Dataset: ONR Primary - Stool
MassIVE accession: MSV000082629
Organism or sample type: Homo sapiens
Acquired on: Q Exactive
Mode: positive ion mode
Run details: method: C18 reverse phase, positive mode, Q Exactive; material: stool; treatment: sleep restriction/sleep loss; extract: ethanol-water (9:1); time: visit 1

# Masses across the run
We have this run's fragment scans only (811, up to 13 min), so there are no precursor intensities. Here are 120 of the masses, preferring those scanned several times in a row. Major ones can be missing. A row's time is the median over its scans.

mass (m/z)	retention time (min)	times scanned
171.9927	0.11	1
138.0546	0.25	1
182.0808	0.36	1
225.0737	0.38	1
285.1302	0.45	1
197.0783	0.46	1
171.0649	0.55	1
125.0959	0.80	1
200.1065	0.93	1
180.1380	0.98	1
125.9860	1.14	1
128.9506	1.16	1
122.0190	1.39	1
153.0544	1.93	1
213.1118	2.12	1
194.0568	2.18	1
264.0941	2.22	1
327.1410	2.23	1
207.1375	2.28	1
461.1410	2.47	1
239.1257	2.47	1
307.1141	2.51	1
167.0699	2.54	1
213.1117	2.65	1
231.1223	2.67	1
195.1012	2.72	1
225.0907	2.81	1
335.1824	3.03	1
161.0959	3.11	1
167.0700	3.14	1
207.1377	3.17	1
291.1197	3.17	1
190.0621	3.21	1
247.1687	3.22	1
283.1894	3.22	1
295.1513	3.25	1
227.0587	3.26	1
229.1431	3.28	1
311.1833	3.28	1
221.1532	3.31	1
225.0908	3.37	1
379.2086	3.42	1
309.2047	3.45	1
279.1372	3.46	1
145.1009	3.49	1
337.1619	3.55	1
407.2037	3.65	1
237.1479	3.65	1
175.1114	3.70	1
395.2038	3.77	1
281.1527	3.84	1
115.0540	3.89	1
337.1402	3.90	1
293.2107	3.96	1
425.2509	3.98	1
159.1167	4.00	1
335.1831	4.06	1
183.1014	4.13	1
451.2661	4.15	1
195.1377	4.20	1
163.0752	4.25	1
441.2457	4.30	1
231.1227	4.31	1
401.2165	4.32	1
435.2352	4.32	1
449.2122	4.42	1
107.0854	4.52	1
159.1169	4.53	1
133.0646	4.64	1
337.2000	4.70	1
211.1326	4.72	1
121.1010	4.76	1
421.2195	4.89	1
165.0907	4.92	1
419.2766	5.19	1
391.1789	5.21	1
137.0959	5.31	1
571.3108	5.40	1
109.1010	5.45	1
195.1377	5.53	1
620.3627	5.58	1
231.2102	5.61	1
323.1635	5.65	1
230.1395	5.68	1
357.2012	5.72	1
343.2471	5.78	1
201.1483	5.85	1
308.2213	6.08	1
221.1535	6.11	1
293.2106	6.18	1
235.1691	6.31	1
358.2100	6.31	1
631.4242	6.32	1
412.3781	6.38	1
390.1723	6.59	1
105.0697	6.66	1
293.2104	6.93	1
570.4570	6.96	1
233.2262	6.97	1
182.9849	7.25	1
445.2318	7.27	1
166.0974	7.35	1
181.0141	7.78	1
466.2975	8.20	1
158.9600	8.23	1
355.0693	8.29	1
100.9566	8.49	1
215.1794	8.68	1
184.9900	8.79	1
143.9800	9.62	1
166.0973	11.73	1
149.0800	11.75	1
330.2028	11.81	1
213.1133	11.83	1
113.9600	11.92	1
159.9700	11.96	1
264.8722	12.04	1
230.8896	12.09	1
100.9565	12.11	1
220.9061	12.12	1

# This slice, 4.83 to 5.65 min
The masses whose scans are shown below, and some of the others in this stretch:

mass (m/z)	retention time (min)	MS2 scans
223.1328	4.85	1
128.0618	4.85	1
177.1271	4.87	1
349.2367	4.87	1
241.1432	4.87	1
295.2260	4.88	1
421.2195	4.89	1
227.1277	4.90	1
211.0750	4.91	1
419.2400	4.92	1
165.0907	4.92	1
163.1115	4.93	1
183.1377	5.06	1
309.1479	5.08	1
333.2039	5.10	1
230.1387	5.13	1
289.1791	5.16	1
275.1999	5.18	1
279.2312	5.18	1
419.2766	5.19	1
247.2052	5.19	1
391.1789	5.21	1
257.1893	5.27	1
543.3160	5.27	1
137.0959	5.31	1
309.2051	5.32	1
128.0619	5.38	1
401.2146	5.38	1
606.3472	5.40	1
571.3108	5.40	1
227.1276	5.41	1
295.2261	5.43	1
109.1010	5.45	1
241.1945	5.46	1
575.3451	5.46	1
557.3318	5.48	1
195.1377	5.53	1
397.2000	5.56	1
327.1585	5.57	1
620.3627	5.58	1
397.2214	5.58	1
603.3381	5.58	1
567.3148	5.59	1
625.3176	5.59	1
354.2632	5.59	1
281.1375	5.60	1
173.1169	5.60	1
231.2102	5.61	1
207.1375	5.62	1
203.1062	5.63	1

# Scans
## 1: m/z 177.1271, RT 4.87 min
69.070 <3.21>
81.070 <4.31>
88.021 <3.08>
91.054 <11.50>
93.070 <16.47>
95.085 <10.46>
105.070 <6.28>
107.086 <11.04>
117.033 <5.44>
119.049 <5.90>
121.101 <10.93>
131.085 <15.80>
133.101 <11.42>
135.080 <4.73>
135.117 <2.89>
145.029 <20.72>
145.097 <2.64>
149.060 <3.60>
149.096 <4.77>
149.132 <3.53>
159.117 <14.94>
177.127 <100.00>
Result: The ion is C12H17O+. Confidence 1.00.
Peak formulas, by exact mass: 69.070 = C5H9+; 81.070 = C6H9+ (loss of C6H8O); 91.054 = C7H7+ (loss of C5H10O); 93.070 = C7H9+ (loss of C5H8O); 95.085 = C7H11+ (loss of C5H6O); 105.070 = C8H9+ (loss of C4H8O); 107.086 = C8H11+ (loss of C4H6O); 119.049 = C8H7O+ (loss of C4H10); 121.101 = C9H13+ (loss of C3H4O); 131.085 = C10H11+ (loss of C2H6O); 133.101 = C10H13+ (loss of C2H4O); 135.080 = C9H11O+ (loss of C3H6); 135.117 = C10H15+ (loss of C2H2O); 149.096 = C10H13O+ (loss of C2H4); 149.132 = C11H17+ (loss of CO); 159.117 = C12H15+ (loss of H2O); 177.127 = C12H17O+ precursor

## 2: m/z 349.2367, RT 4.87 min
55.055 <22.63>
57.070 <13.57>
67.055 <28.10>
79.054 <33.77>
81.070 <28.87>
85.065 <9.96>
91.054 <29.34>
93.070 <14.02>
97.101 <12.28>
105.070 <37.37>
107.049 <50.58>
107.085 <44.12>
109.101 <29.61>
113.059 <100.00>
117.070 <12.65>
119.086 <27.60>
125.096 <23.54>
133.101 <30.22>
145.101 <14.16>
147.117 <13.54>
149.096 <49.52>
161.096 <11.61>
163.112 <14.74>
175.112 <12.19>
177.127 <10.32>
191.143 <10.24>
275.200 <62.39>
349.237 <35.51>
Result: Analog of FA 18:4;O; mass difference +56.0262, +C3H4O. Ion C21H33O4+, neutral C21H32O4. Treat the relationship as a lead only.
Peak formulas, by exact mass: 55.055 = C4H7+; 67.055 = C5H7+; 79.054 = C6H7+; 81.070 = C6H9+; 91.054 = C7H7+; 93.070 = C7H9+; 97.101 = C7H13+; 105.070 = C8H9+; 107.049 = C7H7O+; 107.085 = C8H11+; 109.101 = C8H13+; 117.070 = C9H9+; 119.086 = C9H11+; 125.096 = C8H13O+; 133.101 = C10H13+; 145.101 = C11H13+; 147.117 = C11H15+; 149.096 = C10H13O+; 161.096 = C11H13O+; 163.112 = C11H15O+; 175.112 = C12H15O+; 177.127 = C12H17O+; 191.143 = C13H19O+; 275.200 = C18H27O2+ (loss of C3H6O2); 349.237 = C21H33O4+ precursor

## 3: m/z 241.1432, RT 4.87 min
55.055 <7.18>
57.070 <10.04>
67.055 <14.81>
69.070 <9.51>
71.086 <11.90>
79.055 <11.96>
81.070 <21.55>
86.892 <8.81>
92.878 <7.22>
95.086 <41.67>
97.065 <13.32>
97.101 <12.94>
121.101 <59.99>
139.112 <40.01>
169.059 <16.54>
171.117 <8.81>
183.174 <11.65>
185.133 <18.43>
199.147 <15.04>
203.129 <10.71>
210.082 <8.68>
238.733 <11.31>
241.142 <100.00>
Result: Tentative composition C13H21O4+. Confidence 0.76.
Structure candidates for C13H20O4 [M+H]+, most likely first: (2-acetyloxy-5-methylcyclooct-4-en-1-yl) acetate, CC(=O)OC1CC=C(C)CCCC1OC(C)=O (13%); CC(=O)OCC1C2CCC(C2)C1COC(C)=O (9%); [(6R)-3-acetyloxy-6-propan-2-ylcyclohex-2-en-1-yl] acetate, CC(=O)OC1=CC(OC(C)=O)C(C(C)C)CC1 (7%); other (71%)
Peak formulas, by exact mass: 55.055 = C4H7+; 57.070 = C4H9+; 67.055 = C5H7+; 69.070 = C5H9+; 71.086 = C5H11+; 79.055 = C6H7+; 81.070 = C6H9+; 95.086 = C7H11+; 97.065 = C6H9O+; 97.101 = C7H13+; 121.101 = C9H13+; 139.112 = C9H15O+; 241.142 = C13H21O4+ precursor

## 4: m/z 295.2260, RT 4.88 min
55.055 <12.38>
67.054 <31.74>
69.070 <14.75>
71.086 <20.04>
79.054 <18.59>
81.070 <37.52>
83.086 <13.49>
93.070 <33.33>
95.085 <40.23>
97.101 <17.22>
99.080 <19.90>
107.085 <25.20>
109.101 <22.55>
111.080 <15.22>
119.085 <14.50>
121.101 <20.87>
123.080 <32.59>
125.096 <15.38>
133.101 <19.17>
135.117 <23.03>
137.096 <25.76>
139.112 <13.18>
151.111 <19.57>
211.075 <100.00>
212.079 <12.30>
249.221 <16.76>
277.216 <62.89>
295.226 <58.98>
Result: Likely formula C18H30O3 ([M+H]+, ion C18H31O3+). Confidence 0.94.
Peak formulas, by exact mass: 55.055 = C4H7+; 67.054 = C5H7+; 69.070 = C5H9+; 71.086 = C5H11+; 79.054 = C6H7+; 81.070 = C6H9+; 83.086 = C6H11+; 93.070 = C7H9+; 95.085 = C7H11+; 97.101 = C7H13+; 99.080 = C6H11O+; 107.085 = C8H11+; 109.101 = C8H13+; 111.080 = C7H11O+; 119.085 = C9H11+; 121.101 = C9H13+; 123.080 = C8H11O+; 125.096 = C8H13O+; 133.101 = C10H13+; 135.117 = C10H15+; 137.096 = C9H13O+; 139.112 = C9H15O+; 151.111 = C10H15O+; 249.221 = C17H29O+ (loss of CH2O2); 277.216 = C18H29O2+ (loss of H2O); 295.226 = C18H31O3+ precursor

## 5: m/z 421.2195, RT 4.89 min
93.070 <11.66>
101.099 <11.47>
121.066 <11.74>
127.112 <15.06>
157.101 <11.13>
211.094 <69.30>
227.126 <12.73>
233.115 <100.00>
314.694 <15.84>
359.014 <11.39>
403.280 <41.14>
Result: Likely formula C21H34O7 ([M+Na]+, ion C21H34NaO7+). A better scan would help confirm this. Confidence 0.88.
Peak formulas, by exact mass: 93.070 = C7H9+; 127.112 = C8H15O+; 157.101 = C12H13+; 211.094 = C9H16NaO4+; 227.126 = C10H20NaO4+; 233.115 = C12H18NaO3+

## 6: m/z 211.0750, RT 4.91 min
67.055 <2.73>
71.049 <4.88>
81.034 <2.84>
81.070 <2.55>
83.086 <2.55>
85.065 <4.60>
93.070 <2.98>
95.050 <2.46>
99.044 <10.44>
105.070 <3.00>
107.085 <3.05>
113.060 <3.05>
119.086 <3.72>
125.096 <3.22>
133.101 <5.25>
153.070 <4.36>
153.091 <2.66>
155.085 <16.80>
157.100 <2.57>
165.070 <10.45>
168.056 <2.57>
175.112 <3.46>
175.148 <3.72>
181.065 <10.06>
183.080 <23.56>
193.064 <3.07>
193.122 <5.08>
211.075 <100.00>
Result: The ion is C14H11O2+. Confidence 1.00.
Peak formulas, by exact mass: 81.034 = C5H5O+; 95.050 = C6H7O+; 153.070 = C12H9+ (loss of C2H2O2); 155.085 = C12H11+ (loss of C2O2); 165.070 = C13H9+ (loss of CH2O2); 181.065 = C13H9O+ (loss of CH2O); 183.080 = C13H11O+ (loss of CO); 193.064 = C14H9O+ (loss of H2O); 211.075 = C14H11O2+ precursor

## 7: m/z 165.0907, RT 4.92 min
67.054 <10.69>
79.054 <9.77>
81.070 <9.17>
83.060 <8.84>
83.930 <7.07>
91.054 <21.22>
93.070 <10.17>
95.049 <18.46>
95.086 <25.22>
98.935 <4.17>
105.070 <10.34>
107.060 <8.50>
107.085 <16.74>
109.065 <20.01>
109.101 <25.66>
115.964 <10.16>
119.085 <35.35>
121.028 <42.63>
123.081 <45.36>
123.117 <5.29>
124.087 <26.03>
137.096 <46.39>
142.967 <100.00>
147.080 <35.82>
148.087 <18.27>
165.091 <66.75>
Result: The ion is C10H13O2+. Confidence 1.00.
Peak formulas, by exact mass: 67.054 = C5H7+ (loss of C5H6O2); 79.054 = C6H7+ (loss of C4H6O2); 81.070 = C6H9+ (loss of C4H4O2); 91.054 = C7H7+ (loss of C3H6O2); 93.070 = C7H9+ (loss of C3H4O2); 95.049 = C6H7O+ (loss of C4H6O); 95.086 = C7H11+ (loss of C3H2O2); 105.070 = C8H9+ (loss of C2H4O2); 107.085 = C8H11+ (loss of C2H2O2); 109.065 = C7H9O+ (loss of C3H4O); 109.101 = C8H13+ (loss of C2O2); 119.085 = C9H11+ (loss of CH2O2); 121.028 = C7H5O2+ (loss of C3H8); 123.081 = C8H11O+ (loss of C2H2O); 137.096 = C9H13O+ (loss of CO); 147.080 = C10H11O+ (loss of H2O); 165.091 = C10H13O2+ precursor

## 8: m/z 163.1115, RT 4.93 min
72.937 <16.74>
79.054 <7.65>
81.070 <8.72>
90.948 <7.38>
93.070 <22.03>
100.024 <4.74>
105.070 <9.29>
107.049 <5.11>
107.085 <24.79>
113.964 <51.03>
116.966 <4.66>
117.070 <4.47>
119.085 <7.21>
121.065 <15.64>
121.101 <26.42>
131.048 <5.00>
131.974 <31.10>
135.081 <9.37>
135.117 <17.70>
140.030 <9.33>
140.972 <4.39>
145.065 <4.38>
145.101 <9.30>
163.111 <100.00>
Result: Tentative composition C11H15O+. Confidence 0.54.
Peak formulas, by exact mass: 79.054 = C6H7+ (loss of C5H8O); 81.070 = C6H9+ (loss of C5H6O); 93.070 = C7H9+ (loss of C4H6O); 105.070 = C8H9+ (loss of C3H6O); 107.049 = C7H7O+ (loss of C4H8); 107.085 = C8H11+ (loss of C3H4O); 117.070 = C9H9+ (loss of C2H6O); 119.085 = C9H11+ (loss of C2H4O); 121.065 = C8H9O+ (loss of C3H6); 121.101 = C9H13+ (loss of C2H2O); 135.081 = C9H11O+ (loss of C2H4); 135.117 = C10H15+ (loss of CO); 145.101 = C11H13+ (loss of H2O); 163.111 = C11H15O+ precursor

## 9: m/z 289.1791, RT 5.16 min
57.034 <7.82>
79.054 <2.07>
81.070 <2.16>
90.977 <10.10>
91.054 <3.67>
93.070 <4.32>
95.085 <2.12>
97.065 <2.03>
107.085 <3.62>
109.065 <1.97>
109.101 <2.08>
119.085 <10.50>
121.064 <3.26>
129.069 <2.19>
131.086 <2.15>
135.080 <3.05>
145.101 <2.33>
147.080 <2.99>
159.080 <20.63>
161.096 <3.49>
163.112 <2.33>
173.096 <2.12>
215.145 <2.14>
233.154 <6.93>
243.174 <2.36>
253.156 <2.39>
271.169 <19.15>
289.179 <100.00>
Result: The ion is C18H25O3+. Confidence 1.00.
Peak formulas, by exact mass: 57.034 = C3H5O+; 79.054 = C6H7+; 81.070 = C6H9+; 91.054 = C7H7+; 93.070 = C7H9+; 95.085 = C7H11+; 97.065 = C6H9O+; 107.085 = C8H11+; 109.065 = C7H9O+; 109.101 = C8H13+; 119.085 = C9H11+; 121.064 = C8H9O+; 129.069 = C10H9+; 131.086 = C10H11+; 135.080 = C9H11O+; 145.101 = C11H13+; 147.080 = C10H11O+; 159.080 = C11H11O+; 161.096 = C11H13O+; 163.112 = C11H15O+; 173.096 = C12H13O+; 233.154 = C15H21O2+ (loss of C3H4O); 243.174 = C17H23O+ (loss of CH2O2); 271.169 = C18H23O2+ (loss of H2O); 289.179 = C18H25O3+ precursor

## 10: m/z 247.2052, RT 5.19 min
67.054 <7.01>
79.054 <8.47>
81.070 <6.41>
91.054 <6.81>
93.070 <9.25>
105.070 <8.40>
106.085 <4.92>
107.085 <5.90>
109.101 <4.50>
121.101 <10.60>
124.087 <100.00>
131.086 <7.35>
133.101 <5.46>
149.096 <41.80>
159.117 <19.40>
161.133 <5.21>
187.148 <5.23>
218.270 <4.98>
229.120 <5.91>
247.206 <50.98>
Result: Tentative composition C17H27O+.

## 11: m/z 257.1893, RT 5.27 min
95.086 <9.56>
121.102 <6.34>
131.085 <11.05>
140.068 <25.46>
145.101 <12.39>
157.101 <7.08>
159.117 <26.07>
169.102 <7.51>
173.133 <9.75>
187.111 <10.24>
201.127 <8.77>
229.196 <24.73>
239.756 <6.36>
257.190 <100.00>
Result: The ion is C18H25O+. Confidence 0.99.
Peak formulas, by exact mass: 95.086 = C7H11+; 121.102 = C9H13+; 131.085 = C10H11+; 145.101 = C11H13+; 157.101 = C12H13+; 159.117 = C12H15+ (loss of C6H10O); 169.102 = C13H13+ (loss of C5H12O); 173.133 = C13H17+ (loss of C5H8O); 187.111 = C13H15O+ (loss of C5H10); 201.127 = C14H17O+ (loss of C4H8); 229.196 = C17H25+ (loss of CO); 257.190 = C18H25O+ precursor

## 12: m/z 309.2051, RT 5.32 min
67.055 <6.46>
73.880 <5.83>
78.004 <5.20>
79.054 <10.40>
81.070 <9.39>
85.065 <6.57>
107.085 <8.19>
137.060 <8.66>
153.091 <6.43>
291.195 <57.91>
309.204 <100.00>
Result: The ion is C18H29O4+. Confidence 0.94.
Peak formulas, by exact mass: 67.055 = C5H7+; 79.054 = C6H7+; 81.070 = C6H9+; 85.065 = C5H9O+; 107.085 = C8H11+; 137.060 = C8H9O2+; 153.091 = C9H13O2+; 291.195 = C18H27O3+ (loss of H2O); 309.204 = C18H29O4+ precursor

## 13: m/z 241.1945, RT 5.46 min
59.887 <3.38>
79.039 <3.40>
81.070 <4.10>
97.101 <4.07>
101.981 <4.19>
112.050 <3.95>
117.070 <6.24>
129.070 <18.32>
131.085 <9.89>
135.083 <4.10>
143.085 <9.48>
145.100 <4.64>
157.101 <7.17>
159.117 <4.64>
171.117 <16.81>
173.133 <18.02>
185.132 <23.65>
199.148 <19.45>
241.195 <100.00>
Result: The ion is C18H25+. Confidence 0.99.
Peak formulas, by exact mass: 81.070 = C6H9+; 97.101 = C7H13+; 117.070 = C9H9+; 129.070 = C10H9+; 131.085 = C10H11+; 143.085 = C11H11+ (loss of C7H14); 145.100 = C11H13+ (loss of C7H12); 157.101 = C12H13+ (loss of C6H12); 159.117 = C12H15+ (loss of C6H10); 171.117 = C13H15+ (loss of C5H10); 173.133 = C13H17+ (loss of C5H8); 185.132 = C14H17+ (loss of C4H8); 199.148 = C15H19+ (loss of C3H6); 241.195 = C18H25+ precursor

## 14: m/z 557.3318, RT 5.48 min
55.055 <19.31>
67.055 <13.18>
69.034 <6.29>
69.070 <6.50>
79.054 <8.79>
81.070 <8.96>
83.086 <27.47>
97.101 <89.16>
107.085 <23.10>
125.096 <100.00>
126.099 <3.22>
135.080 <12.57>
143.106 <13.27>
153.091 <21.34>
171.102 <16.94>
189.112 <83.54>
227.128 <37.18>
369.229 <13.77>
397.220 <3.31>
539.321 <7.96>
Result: The ion is C29H49O10+. Confidence 0.91.
Peak formulas, by exact mass: 55.055 = C4H7+; 67.055 = C5H7+; 69.034 = C4H5O+; 69.070 = C5H9+; 79.054 = C6H7+; 81.070 = C6H9+; 83.086 = C6H11+; 97.101 = C7H13+; 107.085 = C8H11+; 125.096 = C8H13O+; 135.080 = C9H11O+; 143.106 = C8H15O2+; 153.091 = C9H13O2+; 171.102 = C9H15O3+; 189.112 = C9H17O4+; 227.128 = C12H19O4+; 539.321 = C29H47O9+ (loss of H2O)

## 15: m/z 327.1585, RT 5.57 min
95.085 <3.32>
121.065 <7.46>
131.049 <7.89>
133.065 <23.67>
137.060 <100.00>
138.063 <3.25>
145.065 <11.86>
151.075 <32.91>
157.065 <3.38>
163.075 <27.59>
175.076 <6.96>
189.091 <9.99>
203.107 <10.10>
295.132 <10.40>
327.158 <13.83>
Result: The ion is C20H23O4+. Confidence 1.00.
Peak formulas, by exact mass: 121.065 = C8H9O+; 131.049 = C9H7O+; 133.065 = C9H9O+; 137.060 = C8H9O2+; 145.065 = C10H9O+; 151.075 = C9H11O2+; 163.075 = C10H11O2+; 175.076 = C11H11O2+; 189.091 = C12H13O2+; 203.107 = C13H15O2+; 295.132 = C19H19O3+ (loss of CH4O); 327.158 = C20H23O4+ precursor

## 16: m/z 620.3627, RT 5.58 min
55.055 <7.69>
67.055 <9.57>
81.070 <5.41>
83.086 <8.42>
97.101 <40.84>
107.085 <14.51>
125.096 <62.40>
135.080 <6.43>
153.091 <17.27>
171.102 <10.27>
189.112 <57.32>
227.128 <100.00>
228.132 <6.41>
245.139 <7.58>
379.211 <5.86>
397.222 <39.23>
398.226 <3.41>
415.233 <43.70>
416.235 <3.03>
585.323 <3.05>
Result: Tentative composition C30H54NO12+.
Peak formulas, by exact mass: 55.055 = C4H7+; 67.055 = C5H7+; 81.070 = C6H9+; 83.086 = C6H11+; 97.101 = C7H13+; 107.085 = C8H11+; 125.096 = C8H13O+; 135.080 = C9H11O+; 153.091 = C9H13O2+; 171.102 = C9H15O3+; 189.112 = C9H17O4+; 227.128 = C12H19O4+; 245.139 = C12H21O5+; 397.222 = C21H33O7+; 415.233 = C21H35O8+

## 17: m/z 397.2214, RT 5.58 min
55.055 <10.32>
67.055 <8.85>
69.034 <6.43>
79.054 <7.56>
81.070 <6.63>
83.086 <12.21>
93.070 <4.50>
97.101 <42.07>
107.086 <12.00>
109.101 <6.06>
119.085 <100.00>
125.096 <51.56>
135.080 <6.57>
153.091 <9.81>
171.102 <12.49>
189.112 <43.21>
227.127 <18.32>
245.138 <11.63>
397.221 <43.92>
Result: Tentative composition C21H33O7+. Another ion of the same compound would help confirm this. Confidence 0.86.
Peak formulas, by exact mass: 55.055 = C4H7+; 67.055 = C5H7+; 69.034 = C4H5O+; 79.054 = C6H7+; 81.070 = C6H9+; 83.086 = C6H11+; 93.070 = C7H9+; 97.101 = C7H13+; 107.086 = C8H11+; 109.101 = C8H13+; 119.085 = C9H11+; 125.096 = C8H13O+; 135.080 = C9H11O+; 153.091 = C9H13O2+; 171.102 = C9H15O3+; 189.112 = C9H17O4+; 227.127 = C12H19O4+; 245.138 = C12H21O5+; 397.221 = C21H33O7+ precursor

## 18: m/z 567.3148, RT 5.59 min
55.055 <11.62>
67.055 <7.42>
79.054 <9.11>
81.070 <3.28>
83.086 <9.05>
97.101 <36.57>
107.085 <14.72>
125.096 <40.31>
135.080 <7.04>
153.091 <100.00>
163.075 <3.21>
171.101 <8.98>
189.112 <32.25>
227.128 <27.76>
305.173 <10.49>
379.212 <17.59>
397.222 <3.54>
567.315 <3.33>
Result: Tentative composition C30H47O10+. Another ion of the same compound would help confirm this. Confidence 0.83.
Peak formulas, by exact mass: 55.055 = C4H7+; 67.055 = C5H7+; 79.054 = C6H7+; 83.086 = C6H11+; 97.101 = C7H13+; 107.085 = C8H11+; 125.096 = C8H13O+; 135.080 = C9H11O+; 153.091 = C9H13O2+; 171.101 = C9H15O3+; 189.112 = C9H17O4+; 227.128 = C12H19O4+; 379.212 = C21H31O6+; 567.315 = C30H47O10+ precursor

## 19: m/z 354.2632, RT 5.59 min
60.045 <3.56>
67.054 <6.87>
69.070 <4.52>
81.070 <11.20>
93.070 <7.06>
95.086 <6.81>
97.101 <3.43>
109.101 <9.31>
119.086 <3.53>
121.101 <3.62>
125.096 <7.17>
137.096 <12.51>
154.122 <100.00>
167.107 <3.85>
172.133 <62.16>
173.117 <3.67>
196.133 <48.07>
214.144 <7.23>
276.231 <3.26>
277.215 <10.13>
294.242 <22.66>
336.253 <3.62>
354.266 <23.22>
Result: The ion is C20H36NO4+. Confidence 0.98.
Peak formulas, by exact mass: 67.054 = C5H7+; 69.070 = C5H9+; 81.070 = C6H9+; 93.070 = C7H9+; 95.086 = C7H11+; 109.101 = C8H13+; 125.096 = C8H13O+; 137.096 = C9H13O+; 154.122 = C9H16NO+; 172.133 = C9H18NO2+; 196.133 = C11H18NO2+; 214.144 = C11H20NO3+; 277.215 = C18H29O2+ (loss of C2H7NO2); 294.242 = C18H32NO2+ (loss of C2H4O2); 354.266 = C20H36NO4+ precursor

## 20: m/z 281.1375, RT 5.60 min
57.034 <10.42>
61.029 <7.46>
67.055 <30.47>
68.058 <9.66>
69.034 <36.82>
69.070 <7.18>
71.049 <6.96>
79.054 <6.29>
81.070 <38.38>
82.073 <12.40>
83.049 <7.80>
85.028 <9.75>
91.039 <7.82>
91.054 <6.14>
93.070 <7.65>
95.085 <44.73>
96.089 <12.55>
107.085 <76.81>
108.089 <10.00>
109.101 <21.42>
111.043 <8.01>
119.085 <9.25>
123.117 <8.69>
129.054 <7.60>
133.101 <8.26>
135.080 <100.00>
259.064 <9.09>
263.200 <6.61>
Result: The ion is C15H21O5+. Confidence 0.99.
Peak formulas, by exact mass: 57.034 = C3H5O+; 61.029 = C2H5O2+; 67.055 = C5H7+; 69.034 = C4H5O+; 69.070 = C5H9+; 71.049 = C4H7O+; 79.054 = C6H7+; 81.070 = C6H9+; 83.049 = C5H7O+; 85.028 = C4H5O2+; 91.039 = C3H7O3+; 91.054 = C7H7+; 93.070 = C7H9+; 95.085 = C7H11+; 107.085 = C8H11+; 109.101 = C8H13+; 111.043 = C6H7O2+; 119.085 = C9H11+; 123.117 = C9H15+; 129.054 = C6H9O3+; 133.101 = C10H13+; 135.080 = C9H11O+

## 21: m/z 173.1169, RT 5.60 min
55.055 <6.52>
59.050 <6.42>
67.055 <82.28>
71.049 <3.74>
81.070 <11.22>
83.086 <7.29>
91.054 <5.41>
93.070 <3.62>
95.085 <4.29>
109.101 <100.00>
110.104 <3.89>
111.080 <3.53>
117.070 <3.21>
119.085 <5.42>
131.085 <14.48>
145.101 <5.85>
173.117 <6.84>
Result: The ion is C9H17O3+. Confidence 1.00.
Peak formulas, by exact mass: 55.055 = C4H7+; 59.050 = C3H7O+; 67.055 = C5H7+; 81.070 = C6H9+ (loss of C3H8O3); 83.086 = C6H11+ (loss of C3H6O3); 91.054 = C7H7+; 95.085 = C7H11+ (loss of C2H6O3); 109.101 = C8H13+ (loss of CH2O2 + H2O); 119.085 = C9H11+ (loss of 3 H2O); 173.117 = C9H17O3+ precursor

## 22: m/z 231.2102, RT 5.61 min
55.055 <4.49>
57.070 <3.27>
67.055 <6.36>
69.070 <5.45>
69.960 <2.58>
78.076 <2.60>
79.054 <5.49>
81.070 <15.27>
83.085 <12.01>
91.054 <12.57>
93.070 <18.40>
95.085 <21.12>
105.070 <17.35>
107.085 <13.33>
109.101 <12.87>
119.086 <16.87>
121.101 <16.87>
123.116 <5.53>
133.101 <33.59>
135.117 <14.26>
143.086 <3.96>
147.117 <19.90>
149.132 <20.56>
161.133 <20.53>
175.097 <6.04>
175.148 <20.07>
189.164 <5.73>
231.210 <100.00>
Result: The ion is C17H27+. Confidence 1.00.
Peak formulas, by exact mass: 55.055 = C4H7+; 57.070 = C4H9+; 67.055 = C5H7+; 69.070 = C5H9+; 79.054 = C6H7+; 81.070 = C6H9+; 83.085 = C6H11+; 91.054 = C7H7+; 93.070 = C7H9+; 95.085 = C7H11+; 105.070 = C8H9+; 107.085 = C8H11+; 109.101 = C8H13+; 119.086 = C9H11+; 121.101 = C9H13+; 123.116 = C9H15+; 133.101 = C10H13+ (loss of C7H14); 135.117 = C10H15+ (loss of C7H12); 147.117 = C11H15+ (loss of C6H12); 149.132 = C11H17+ (loss of C6H10); 161.133 = C12H17+ (loss of C5H10); 175.148 = C13H19+ (loss of C4H8); 189.164 = C14H21+ (loss of C3H6); 231.210 = C17H27+ precursor

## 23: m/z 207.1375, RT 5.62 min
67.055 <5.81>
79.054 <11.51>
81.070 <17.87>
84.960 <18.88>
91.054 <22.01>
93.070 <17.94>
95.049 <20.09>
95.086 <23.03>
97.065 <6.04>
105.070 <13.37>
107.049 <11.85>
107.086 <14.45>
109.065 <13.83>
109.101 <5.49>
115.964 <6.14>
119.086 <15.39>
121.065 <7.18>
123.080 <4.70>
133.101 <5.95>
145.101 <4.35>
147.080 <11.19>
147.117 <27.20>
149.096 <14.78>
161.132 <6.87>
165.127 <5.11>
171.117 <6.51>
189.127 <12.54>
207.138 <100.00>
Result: The ion is C13H19O2+. Confidence 0.99.
Peak formulas, by exact mass: 67.055 = C5H7+; 79.054 = C6H7+; 81.070 = C6H9+; 91.054 = C7H7+; 93.070 = C7H9+; 95.049 = C6H7O+; 95.086 = C7H11+; 97.065 = C6H9O+; 105.070 = C8H9+; 107.049 = C7H7O+; 107.086 = C8H11+; 109.065 = C7H9O+ (loss of C6H10O); 109.101 = C8H13+ (loss of C5H6O2); 119.086 = C9H11+ (loss of C4H8O2); 121.065 = C8H9O+ (loss of C5H10O); 123.080 = C8H11O+ (loss of C5H8O); 133.101 = C10H13+ (loss of C3H6O2); 145.101 = C11H13+ (loss of C2H6O2); 147.080 = C10H11O+ (loss of C3H8O); 147.117 = C11H15+ (loss of C2H4O2); 149.096 = C10H13O+ (loss of C3H6O); 161.132 = C12H17+ (loss of CH2O2); 165.127 = C11H17O+ (loss of C2H2O); 171.117 = C13H15+ (loss of 2 H2O); 189.127 = C13H17O+ (loss of H2O); 207.138 = C13H19O2+ precursor

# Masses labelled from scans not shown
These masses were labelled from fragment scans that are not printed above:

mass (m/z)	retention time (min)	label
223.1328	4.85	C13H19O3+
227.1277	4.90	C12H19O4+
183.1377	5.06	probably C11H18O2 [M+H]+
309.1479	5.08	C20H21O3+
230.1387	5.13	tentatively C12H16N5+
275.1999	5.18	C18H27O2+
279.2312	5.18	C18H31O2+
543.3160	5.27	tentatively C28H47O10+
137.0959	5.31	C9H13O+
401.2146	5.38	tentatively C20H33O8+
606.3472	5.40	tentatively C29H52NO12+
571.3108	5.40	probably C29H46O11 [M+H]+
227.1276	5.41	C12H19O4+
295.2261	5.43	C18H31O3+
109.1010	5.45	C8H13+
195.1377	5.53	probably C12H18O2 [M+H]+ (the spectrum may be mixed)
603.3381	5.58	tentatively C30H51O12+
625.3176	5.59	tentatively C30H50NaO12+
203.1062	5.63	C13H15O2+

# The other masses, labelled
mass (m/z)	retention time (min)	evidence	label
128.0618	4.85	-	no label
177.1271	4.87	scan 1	C12H17O+
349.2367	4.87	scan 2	C21H33O4+
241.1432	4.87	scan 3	tentatively C13H21O4+
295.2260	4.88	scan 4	probably C18H30O3 [M+H]+
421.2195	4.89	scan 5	probably C21H34O7 [M+Na]+
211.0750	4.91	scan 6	C14H11O2+
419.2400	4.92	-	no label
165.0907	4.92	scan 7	C10H13O2+
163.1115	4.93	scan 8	tentatively C11H15O+
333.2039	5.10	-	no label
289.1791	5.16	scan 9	C18H25O3+
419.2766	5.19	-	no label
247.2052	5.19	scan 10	tentatively C17H27O+
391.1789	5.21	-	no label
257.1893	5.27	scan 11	C18H25O+
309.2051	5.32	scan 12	C18H29O4+
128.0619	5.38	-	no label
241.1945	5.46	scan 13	C18H25+
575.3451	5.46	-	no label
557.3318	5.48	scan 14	C29H49O10+
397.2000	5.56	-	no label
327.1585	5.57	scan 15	C20H23O4+
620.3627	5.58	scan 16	tentatively C30H54NO12+
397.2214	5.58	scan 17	tentatively C21H33O7+
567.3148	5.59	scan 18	tentatively C30H47O10+
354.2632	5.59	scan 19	C20H36NO4+
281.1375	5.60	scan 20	C15H21O5+
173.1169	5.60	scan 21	C9H17O3+
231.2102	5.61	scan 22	C17H27+
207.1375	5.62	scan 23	C13H19O2+